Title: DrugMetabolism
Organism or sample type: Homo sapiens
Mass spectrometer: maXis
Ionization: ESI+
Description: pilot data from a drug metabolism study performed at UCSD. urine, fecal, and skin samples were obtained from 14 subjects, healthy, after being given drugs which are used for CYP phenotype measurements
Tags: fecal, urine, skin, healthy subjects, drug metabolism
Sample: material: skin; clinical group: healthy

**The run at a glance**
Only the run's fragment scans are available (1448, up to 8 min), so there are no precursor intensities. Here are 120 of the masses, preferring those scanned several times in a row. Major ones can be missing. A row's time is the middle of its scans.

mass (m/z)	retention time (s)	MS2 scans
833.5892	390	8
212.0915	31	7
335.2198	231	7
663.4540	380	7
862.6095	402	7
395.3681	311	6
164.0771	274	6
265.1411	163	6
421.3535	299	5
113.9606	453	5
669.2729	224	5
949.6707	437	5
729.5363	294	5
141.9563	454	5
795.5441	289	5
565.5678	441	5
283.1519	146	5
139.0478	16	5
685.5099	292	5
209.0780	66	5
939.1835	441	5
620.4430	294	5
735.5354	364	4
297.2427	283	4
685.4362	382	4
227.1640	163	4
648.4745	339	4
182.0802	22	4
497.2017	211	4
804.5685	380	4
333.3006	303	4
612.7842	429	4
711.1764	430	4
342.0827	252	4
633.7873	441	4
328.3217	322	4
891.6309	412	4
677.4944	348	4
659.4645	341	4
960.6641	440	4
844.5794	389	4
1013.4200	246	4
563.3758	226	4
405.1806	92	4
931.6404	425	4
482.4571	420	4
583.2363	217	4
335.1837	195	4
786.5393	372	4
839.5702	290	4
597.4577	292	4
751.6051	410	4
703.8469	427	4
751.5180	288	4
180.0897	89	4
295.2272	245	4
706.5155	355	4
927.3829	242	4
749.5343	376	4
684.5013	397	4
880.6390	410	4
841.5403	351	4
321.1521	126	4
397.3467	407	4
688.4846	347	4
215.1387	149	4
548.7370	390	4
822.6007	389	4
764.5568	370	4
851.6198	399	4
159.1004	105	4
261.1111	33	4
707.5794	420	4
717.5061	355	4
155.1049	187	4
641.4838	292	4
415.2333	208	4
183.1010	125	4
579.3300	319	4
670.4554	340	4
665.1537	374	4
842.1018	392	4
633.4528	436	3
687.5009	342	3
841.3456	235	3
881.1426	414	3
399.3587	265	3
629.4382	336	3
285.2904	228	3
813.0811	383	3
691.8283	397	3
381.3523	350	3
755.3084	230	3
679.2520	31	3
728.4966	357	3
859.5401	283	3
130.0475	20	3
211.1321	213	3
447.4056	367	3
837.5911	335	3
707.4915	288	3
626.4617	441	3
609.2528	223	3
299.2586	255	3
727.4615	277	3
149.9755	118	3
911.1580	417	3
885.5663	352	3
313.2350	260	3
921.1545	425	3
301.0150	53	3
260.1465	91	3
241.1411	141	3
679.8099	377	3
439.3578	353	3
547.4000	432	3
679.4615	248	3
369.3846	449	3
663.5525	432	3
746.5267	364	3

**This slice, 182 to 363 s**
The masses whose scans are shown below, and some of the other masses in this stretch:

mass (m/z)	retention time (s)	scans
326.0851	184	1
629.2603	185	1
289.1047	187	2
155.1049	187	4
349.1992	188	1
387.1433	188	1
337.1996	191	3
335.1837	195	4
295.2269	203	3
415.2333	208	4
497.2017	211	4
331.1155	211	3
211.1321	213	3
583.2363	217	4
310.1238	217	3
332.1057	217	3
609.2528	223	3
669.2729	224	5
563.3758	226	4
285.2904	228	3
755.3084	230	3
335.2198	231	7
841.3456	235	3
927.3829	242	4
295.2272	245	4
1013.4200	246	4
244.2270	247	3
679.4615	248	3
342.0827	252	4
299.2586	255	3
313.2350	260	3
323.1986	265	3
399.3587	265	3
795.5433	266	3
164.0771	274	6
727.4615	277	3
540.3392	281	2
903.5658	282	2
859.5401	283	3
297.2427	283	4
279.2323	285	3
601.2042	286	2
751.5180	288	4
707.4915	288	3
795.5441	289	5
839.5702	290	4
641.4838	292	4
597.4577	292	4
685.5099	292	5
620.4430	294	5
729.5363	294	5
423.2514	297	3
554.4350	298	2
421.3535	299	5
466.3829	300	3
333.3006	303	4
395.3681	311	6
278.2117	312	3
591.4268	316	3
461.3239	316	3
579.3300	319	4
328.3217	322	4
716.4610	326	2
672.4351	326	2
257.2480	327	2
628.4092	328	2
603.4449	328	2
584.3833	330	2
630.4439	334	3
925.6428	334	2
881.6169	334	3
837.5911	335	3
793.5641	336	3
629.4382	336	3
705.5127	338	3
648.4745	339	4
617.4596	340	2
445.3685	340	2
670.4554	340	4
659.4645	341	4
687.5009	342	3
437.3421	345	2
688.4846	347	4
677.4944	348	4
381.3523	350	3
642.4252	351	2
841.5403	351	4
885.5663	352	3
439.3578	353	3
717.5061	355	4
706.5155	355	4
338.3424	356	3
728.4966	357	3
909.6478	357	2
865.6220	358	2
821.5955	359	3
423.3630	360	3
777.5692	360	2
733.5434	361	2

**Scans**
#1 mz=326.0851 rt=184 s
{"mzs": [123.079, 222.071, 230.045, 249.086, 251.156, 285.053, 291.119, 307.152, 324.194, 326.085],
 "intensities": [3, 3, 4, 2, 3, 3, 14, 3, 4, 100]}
Best ion formula, uncertain: C18H14ClFN3+.

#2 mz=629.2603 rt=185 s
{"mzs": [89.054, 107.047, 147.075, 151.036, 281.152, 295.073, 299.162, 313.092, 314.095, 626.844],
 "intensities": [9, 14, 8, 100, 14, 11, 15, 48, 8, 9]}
Ion formula C33H41O12+; adduct and structure open. A better scan would help confirm this. Much of the strong signal is not assigned to this ion.

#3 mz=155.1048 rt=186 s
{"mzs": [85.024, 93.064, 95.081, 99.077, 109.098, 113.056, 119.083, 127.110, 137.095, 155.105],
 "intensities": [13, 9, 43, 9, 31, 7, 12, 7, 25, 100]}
Ion formula C9H15O2+; adduct and structure open. A better scan would help confirm this.

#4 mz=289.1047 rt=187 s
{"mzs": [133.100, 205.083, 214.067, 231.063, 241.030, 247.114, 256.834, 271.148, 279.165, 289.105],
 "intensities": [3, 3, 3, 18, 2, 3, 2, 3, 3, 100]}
Candidate ion formulas, none certain: C16H17O5+, score 0.14. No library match.

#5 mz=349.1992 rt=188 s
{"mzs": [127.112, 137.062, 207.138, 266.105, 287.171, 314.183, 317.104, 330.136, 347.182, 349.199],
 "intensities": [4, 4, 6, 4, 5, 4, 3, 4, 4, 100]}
Ion formula C20H29O5+; adduct and structure open. A better scan would help confirm this.

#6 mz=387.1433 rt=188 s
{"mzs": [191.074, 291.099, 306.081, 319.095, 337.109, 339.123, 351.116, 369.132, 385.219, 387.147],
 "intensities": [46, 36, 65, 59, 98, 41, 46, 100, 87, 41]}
Best ion formula, uncertain: C21H23O7+. Much of the strong signal is not assigned to this ion.

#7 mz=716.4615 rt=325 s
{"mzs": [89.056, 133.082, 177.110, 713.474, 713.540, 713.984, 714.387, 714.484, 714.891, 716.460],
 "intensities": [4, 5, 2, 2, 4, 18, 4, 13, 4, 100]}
Best ion formula, uncertain: C34H70NO12S+. A better scan would help confirm this.

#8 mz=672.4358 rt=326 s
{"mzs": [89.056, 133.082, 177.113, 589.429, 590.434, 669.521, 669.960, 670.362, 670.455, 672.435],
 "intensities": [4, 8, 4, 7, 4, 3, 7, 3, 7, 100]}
No confident formula. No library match.

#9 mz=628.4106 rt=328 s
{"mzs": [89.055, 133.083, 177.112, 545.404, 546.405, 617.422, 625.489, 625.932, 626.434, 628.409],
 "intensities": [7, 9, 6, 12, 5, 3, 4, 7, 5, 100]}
No confident formula. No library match.

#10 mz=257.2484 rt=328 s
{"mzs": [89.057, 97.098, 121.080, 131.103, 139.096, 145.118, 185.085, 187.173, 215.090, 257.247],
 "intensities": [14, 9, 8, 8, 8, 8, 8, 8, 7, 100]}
Ion formula C16H33O2+; adduct and structure open. A better scan would help confirm this.

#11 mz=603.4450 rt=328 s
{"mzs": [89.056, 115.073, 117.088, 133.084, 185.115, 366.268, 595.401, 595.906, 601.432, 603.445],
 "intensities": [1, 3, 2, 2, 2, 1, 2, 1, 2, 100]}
Ion formula C31H64NaO9+; adduct and structure open. This ion alone may not settle the call.

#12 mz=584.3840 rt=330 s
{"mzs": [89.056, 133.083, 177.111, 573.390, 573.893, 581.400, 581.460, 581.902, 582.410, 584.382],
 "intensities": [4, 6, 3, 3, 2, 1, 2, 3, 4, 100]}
No confident formula. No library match.

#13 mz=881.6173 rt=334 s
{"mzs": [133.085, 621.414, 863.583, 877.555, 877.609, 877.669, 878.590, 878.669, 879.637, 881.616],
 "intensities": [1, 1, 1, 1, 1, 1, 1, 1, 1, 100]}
Best ion formula, uncertain: C44H90NaO15+. This ion alone may not settle the call.

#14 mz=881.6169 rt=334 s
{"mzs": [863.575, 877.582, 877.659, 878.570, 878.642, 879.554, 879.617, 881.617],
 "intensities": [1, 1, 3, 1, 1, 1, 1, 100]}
Best ion formula, uncertain: C44H90NaO15+. This ion alone may not settle the call.

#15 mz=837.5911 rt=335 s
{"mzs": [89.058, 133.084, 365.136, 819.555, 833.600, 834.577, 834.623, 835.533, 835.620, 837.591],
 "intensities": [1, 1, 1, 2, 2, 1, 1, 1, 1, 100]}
Best ion formula, uncertain: C42H86NaO14+. This ion alone may not settle the call.

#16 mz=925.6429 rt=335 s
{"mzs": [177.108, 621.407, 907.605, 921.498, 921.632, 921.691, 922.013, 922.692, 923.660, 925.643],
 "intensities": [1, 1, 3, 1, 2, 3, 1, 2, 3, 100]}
Best ion formula, uncertain: C46H94NaO16+. This ion alone may not settle the call.

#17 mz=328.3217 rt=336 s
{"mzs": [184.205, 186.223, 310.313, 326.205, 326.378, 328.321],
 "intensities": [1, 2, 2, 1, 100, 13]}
Best ion formula, uncertain: C20H42NO2+. Much of the strong signal is not assigned to this ion.

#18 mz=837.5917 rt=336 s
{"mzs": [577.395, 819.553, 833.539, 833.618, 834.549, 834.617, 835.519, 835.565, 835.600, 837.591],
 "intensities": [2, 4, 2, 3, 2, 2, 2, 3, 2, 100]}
Best ion formula, uncertain: C42H86NaO14+. This ion alone may not settle the call.

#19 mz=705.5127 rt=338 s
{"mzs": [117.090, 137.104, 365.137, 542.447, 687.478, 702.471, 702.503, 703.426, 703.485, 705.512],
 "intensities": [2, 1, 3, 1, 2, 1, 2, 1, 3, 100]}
Best ion formula, uncertain: C36H74NaO11+. This ion alone may not settle the call.

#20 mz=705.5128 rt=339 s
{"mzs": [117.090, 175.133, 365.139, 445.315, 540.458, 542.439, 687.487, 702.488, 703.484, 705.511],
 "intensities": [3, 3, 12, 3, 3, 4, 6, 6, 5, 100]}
Best ion formula, uncertain: C36H74NaO11+. This ion alone may not settle the call.

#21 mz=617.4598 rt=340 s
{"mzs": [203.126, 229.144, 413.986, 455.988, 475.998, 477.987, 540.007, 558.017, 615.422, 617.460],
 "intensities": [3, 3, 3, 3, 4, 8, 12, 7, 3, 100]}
Best ion formula, uncertain: C32H66NaO9+. This ion alone may not settle the call.

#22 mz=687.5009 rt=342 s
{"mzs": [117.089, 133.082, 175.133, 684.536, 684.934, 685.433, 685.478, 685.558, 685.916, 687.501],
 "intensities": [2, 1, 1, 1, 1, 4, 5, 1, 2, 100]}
Best ion formula, uncertain: C36H72NaO10+. This ion alone may not settle the call.

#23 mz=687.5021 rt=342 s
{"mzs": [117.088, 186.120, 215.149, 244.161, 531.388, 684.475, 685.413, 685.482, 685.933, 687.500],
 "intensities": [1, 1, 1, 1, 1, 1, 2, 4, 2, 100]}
Best ion formula, uncertain: C36H72NaO10+. This ion alone may not settle the call.

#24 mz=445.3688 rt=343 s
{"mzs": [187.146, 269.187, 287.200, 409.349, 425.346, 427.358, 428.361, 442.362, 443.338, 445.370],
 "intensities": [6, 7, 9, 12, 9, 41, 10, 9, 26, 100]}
Best ion formula, uncertain: C29H49O3+.
Peaks: m/z 187.146 C14H19+ | m/z 287.200 C19H27O2+ (C10H22O lost) | m/z 409.349 C29H45O+ (2 H2O lost) | m/z 427.358 C29H47O2+ (H2O lost) | m/z 445.370 precursor

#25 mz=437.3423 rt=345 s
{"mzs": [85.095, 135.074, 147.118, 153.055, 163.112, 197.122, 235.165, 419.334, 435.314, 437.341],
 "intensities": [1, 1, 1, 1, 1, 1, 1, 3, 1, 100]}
Best ion formula, uncertain: C30H45O2+. A better scan would help confirm this.

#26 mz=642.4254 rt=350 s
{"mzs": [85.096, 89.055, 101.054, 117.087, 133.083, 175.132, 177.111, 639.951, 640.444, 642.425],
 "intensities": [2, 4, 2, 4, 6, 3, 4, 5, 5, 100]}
No confident formula. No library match.

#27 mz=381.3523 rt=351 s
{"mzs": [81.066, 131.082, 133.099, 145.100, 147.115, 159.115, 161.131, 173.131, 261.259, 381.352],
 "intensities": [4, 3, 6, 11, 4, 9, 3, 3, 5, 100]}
Best ion formula, uncertain: C28H45+. A better scan would help confirm this.
Peaks: m/z 133.099 C10H13+ | m/z 145.100 C11H13+ | m/z 147.115 C11H15+ | m/z 159.115 C12H15+ | m/z 161.131 C12H17+ | m/z 173.131 C13H17+ | m/z 261.259 C19H33+ (C9H12 lost) | m/z 381.352 precursor

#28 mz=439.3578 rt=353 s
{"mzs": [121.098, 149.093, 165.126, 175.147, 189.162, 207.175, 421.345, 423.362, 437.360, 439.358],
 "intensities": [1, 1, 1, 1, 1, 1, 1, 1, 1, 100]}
Best ion formula, uncertain: C30H47O2+.
Peaks: m/z 165.126 C11H17O+ | m/z 175.147 C13H19+ | m/z 189.162 C14H21+ | m/z 207.175 C14H23O+ | m/z 421.345 C30H45O+ (H2O lost) | m/z 439.358 precursor
Candidates, with the chance of each: 0.13 CC1(C)C=C2C3CCC4C5(C)C6OC6C(=O)C(C)(C)C5CCC4(C)C3(C)CCC2(C)CC1 as [M+H]+ | 0.07 16-Deoxysaikogenin F, CC1(C)CCC23CCC4(C)C5(C)CCC6C(C)(CO)C(O)CCC6(C)C5C=CC4(OC2)C3C1 as [M+H-H2O]+ | 0.03 CC1=CCC2(C=O)CCC3(C)C(CCC4C5(C)CCC(=O)C(C)(C)C5CCC43C)C2C1C as [M+H]+ | 0.77 other

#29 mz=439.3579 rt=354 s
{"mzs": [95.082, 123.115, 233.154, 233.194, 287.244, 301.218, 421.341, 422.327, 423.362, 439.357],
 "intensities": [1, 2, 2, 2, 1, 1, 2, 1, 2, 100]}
Best ion formula, uncertain: C30H47O2+.

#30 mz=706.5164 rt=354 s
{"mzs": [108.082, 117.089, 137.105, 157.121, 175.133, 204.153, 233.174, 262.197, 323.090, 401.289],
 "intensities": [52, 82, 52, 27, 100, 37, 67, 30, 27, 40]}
Best ion formula, uncertain: C41H73NO6P+. This ion alone may not settle the call.

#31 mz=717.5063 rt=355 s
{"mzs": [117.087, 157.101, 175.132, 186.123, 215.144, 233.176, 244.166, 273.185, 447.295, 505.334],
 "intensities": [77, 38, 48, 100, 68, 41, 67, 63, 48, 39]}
No confident formula. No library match.

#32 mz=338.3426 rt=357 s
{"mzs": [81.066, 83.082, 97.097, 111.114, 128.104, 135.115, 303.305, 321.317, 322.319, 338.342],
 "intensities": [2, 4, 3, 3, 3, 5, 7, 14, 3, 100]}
A weak lead: FA 22:1 amide, C22H43NO, [M+H]+.
Peaks: m/z 135.115 C10H15+ | m/z 303.305 C22H39+ (H2O + NH3 lost) | m/z 321.317 C22H41O+ (NH3 lost) | m/z 338.342 precursor

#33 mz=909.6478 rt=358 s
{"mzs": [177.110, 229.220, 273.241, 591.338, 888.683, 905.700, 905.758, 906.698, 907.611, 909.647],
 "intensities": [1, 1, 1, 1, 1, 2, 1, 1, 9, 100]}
Best ion formula, uncertain: C46H94NaO15+. This ion alone may not settle the call.

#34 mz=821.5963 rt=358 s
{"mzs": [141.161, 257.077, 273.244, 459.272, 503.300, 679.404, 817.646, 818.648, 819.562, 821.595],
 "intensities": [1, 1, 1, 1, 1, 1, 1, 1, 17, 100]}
Best ion formula, uncertain: C42H86NaO13+. This ion alone may not settle the call.

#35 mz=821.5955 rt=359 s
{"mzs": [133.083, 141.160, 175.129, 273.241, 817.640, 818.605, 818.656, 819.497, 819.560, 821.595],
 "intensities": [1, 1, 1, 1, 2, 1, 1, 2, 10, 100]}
Best ion formula, uncertain: C42H86NaO13+. This ion alone may not settle the call.

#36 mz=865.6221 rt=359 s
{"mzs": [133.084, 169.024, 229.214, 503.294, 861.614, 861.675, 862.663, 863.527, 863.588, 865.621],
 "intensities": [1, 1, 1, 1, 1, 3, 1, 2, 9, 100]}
Best ion formula, uncertain: C44H90NaO14+. This ion alone may not settle the call.

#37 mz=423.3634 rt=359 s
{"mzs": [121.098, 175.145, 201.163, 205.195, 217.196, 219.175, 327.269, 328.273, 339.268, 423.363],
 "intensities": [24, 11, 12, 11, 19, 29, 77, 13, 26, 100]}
Ion C30H47O+, likely [M+H]+ of C30H46O; structure open.
Peaks: m/z 201.163 C15H21+ | m/z 205.195 C15H25+ | m/z 217.196 C16H25+ | m/z 219.175 C15H23O+ | m/z 327.269 C23H35O+ (C7H12 lost) | m/z 339.268 C24H35O+ (C6H12 lost) | m/z 423.363 precursor

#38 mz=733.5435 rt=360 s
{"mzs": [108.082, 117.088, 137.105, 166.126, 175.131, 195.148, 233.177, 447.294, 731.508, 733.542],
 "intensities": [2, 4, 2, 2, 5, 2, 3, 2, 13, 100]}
Best ion formula, uncertain: C38H78NaO11+. This ion alone may not settle the call.

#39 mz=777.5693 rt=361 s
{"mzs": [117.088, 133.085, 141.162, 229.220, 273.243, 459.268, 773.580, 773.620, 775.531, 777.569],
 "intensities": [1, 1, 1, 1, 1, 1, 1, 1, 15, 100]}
Best ion formula, uncertain: C40H82NaO12+. This ion alone may not settle the call.

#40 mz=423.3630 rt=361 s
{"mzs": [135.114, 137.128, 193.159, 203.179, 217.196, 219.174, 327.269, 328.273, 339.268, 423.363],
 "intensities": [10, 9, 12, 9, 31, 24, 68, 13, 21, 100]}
Ion C30H47O+, likely [M+H]+ of C30H46O; structure open.
Peaks: m/z 193.159 C13H21O+ | m/z 203.179 C15H23+ | m/z 217.196 C16H25+ | m/z 219.174 C15H23O+ | m/z 327.269 C23H35O+ (C7H12 lost) | m/z 339.268 C24H35O+ (C6H12 lost) | m/z 423.363 precursor

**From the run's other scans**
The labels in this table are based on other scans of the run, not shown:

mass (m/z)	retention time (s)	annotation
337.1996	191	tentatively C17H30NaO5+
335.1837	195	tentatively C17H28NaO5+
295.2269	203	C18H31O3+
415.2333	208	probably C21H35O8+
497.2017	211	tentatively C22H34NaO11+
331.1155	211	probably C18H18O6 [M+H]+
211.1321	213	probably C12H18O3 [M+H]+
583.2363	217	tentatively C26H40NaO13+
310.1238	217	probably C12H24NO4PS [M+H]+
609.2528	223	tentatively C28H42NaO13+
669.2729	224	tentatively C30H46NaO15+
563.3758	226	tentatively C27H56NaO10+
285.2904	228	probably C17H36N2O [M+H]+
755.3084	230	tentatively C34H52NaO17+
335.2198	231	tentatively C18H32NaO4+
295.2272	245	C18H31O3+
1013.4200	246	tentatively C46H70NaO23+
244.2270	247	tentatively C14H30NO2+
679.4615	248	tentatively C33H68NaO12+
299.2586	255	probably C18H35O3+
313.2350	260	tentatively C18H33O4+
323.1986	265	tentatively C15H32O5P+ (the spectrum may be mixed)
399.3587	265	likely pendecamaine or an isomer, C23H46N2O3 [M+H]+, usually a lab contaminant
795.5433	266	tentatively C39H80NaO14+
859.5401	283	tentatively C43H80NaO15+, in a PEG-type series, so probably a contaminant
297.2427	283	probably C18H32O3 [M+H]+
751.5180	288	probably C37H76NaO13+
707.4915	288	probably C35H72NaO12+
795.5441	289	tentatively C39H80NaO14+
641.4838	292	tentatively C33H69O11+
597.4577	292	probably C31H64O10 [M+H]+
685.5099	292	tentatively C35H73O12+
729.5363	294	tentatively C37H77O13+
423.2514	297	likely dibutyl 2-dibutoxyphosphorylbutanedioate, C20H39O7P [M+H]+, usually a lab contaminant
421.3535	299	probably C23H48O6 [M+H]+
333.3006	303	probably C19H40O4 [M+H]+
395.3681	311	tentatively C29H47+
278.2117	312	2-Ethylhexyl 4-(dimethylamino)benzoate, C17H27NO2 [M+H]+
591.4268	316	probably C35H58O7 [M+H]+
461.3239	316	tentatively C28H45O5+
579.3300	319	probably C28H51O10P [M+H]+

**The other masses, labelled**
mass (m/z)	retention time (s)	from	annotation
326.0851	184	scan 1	tentatively C18H14ClFN3+
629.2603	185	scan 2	probably C33H41O12+ (the spectrum may be mixed)
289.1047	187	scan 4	unknown
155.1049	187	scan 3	probably C9H15O2+
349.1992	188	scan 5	probably C20H29O5+
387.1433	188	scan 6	tentatively C21H23O7+ (the spectrum may be mixed)
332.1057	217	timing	probably [M+Na]+ of the molecule that gives 310.1238 (C12H24NO4PS)
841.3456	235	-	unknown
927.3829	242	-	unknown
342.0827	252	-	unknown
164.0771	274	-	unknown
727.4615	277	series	probably an ethoxylated polymer, one of a series 44.026 Da apart in neutral mass
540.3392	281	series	probably an ethoxylated polymer, one of a series 44.026 Da apart in neutral mass
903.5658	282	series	probably an ethoxylated polymer, one of a series 44.026 Da apart in neutral mass
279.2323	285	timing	probably [M+H-H2O]+ of the molecule that gives 297.2427 (C18H32O3)
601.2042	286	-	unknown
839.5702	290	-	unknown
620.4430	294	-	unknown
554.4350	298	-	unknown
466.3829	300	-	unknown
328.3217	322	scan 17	tentatively C20H42NO2+ (the spectrum may be mixed)
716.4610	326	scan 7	tentatively C34H70NO12S+, in a PEG-type series, so probably a contaminant
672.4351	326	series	probably an ethoxylated polymer, one of a series 44.026 Da apart in neutral mass
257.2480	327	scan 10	probably C16H33O2+
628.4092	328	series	probably an ethoxylated polymer, one of a series 44.026 Da apart in neutral mass
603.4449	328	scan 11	probably C31H64NaO9+
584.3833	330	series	probably an ethoxylated polymer, one of a series 44.026 Da apart in neutral mass
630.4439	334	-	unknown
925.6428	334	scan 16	tentatively C46H94NaO16+
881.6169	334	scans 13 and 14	tentatively C44H90NaO15+
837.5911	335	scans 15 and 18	tentatively C42H86NaO14+
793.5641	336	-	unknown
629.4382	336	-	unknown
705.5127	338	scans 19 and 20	tentatively C36H74NaO11+
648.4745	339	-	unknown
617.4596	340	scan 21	tentatively C32H66NaO9+
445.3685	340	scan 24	tentatively C29H49O3+
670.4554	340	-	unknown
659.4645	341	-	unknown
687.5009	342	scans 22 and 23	tentatively C36H72NaO10+
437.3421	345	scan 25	tentatively C30H45O2+
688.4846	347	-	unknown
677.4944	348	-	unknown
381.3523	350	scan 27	tentatively C28H45+
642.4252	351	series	probably an ethoxylated polymer, one of a series 44.026 Da apart in neutral mass
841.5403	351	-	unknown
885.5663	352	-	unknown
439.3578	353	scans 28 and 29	tentatively C30H47O2+
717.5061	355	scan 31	unknown
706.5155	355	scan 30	tentatively C41H73NO6P+
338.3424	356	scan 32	tentatively FA 22:1 amide, C22H43NO [M+H]+, usually a lab contaminant
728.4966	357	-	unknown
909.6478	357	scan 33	tentatively C46H94NaO15+
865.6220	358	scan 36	tentatively C44H90NaO14+
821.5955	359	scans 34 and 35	tentatively C42H86NaO13+
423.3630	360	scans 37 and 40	probably C30H46O [M+H]+
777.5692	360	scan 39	tentatively C40H82NaO12+
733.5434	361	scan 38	tentatively C38H78NaO11+

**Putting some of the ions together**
- At 217 s, 2 masses probably come from one molecule, C12H24NO4PS: 310.1238 [M+H]+ and 332.1057 [M+Na]+.
- At 283 s, 2 masses probably come from one molecule, C18H32O3: 297.2427 [M+H]+ and 279.2323 [M+H-H2O]+.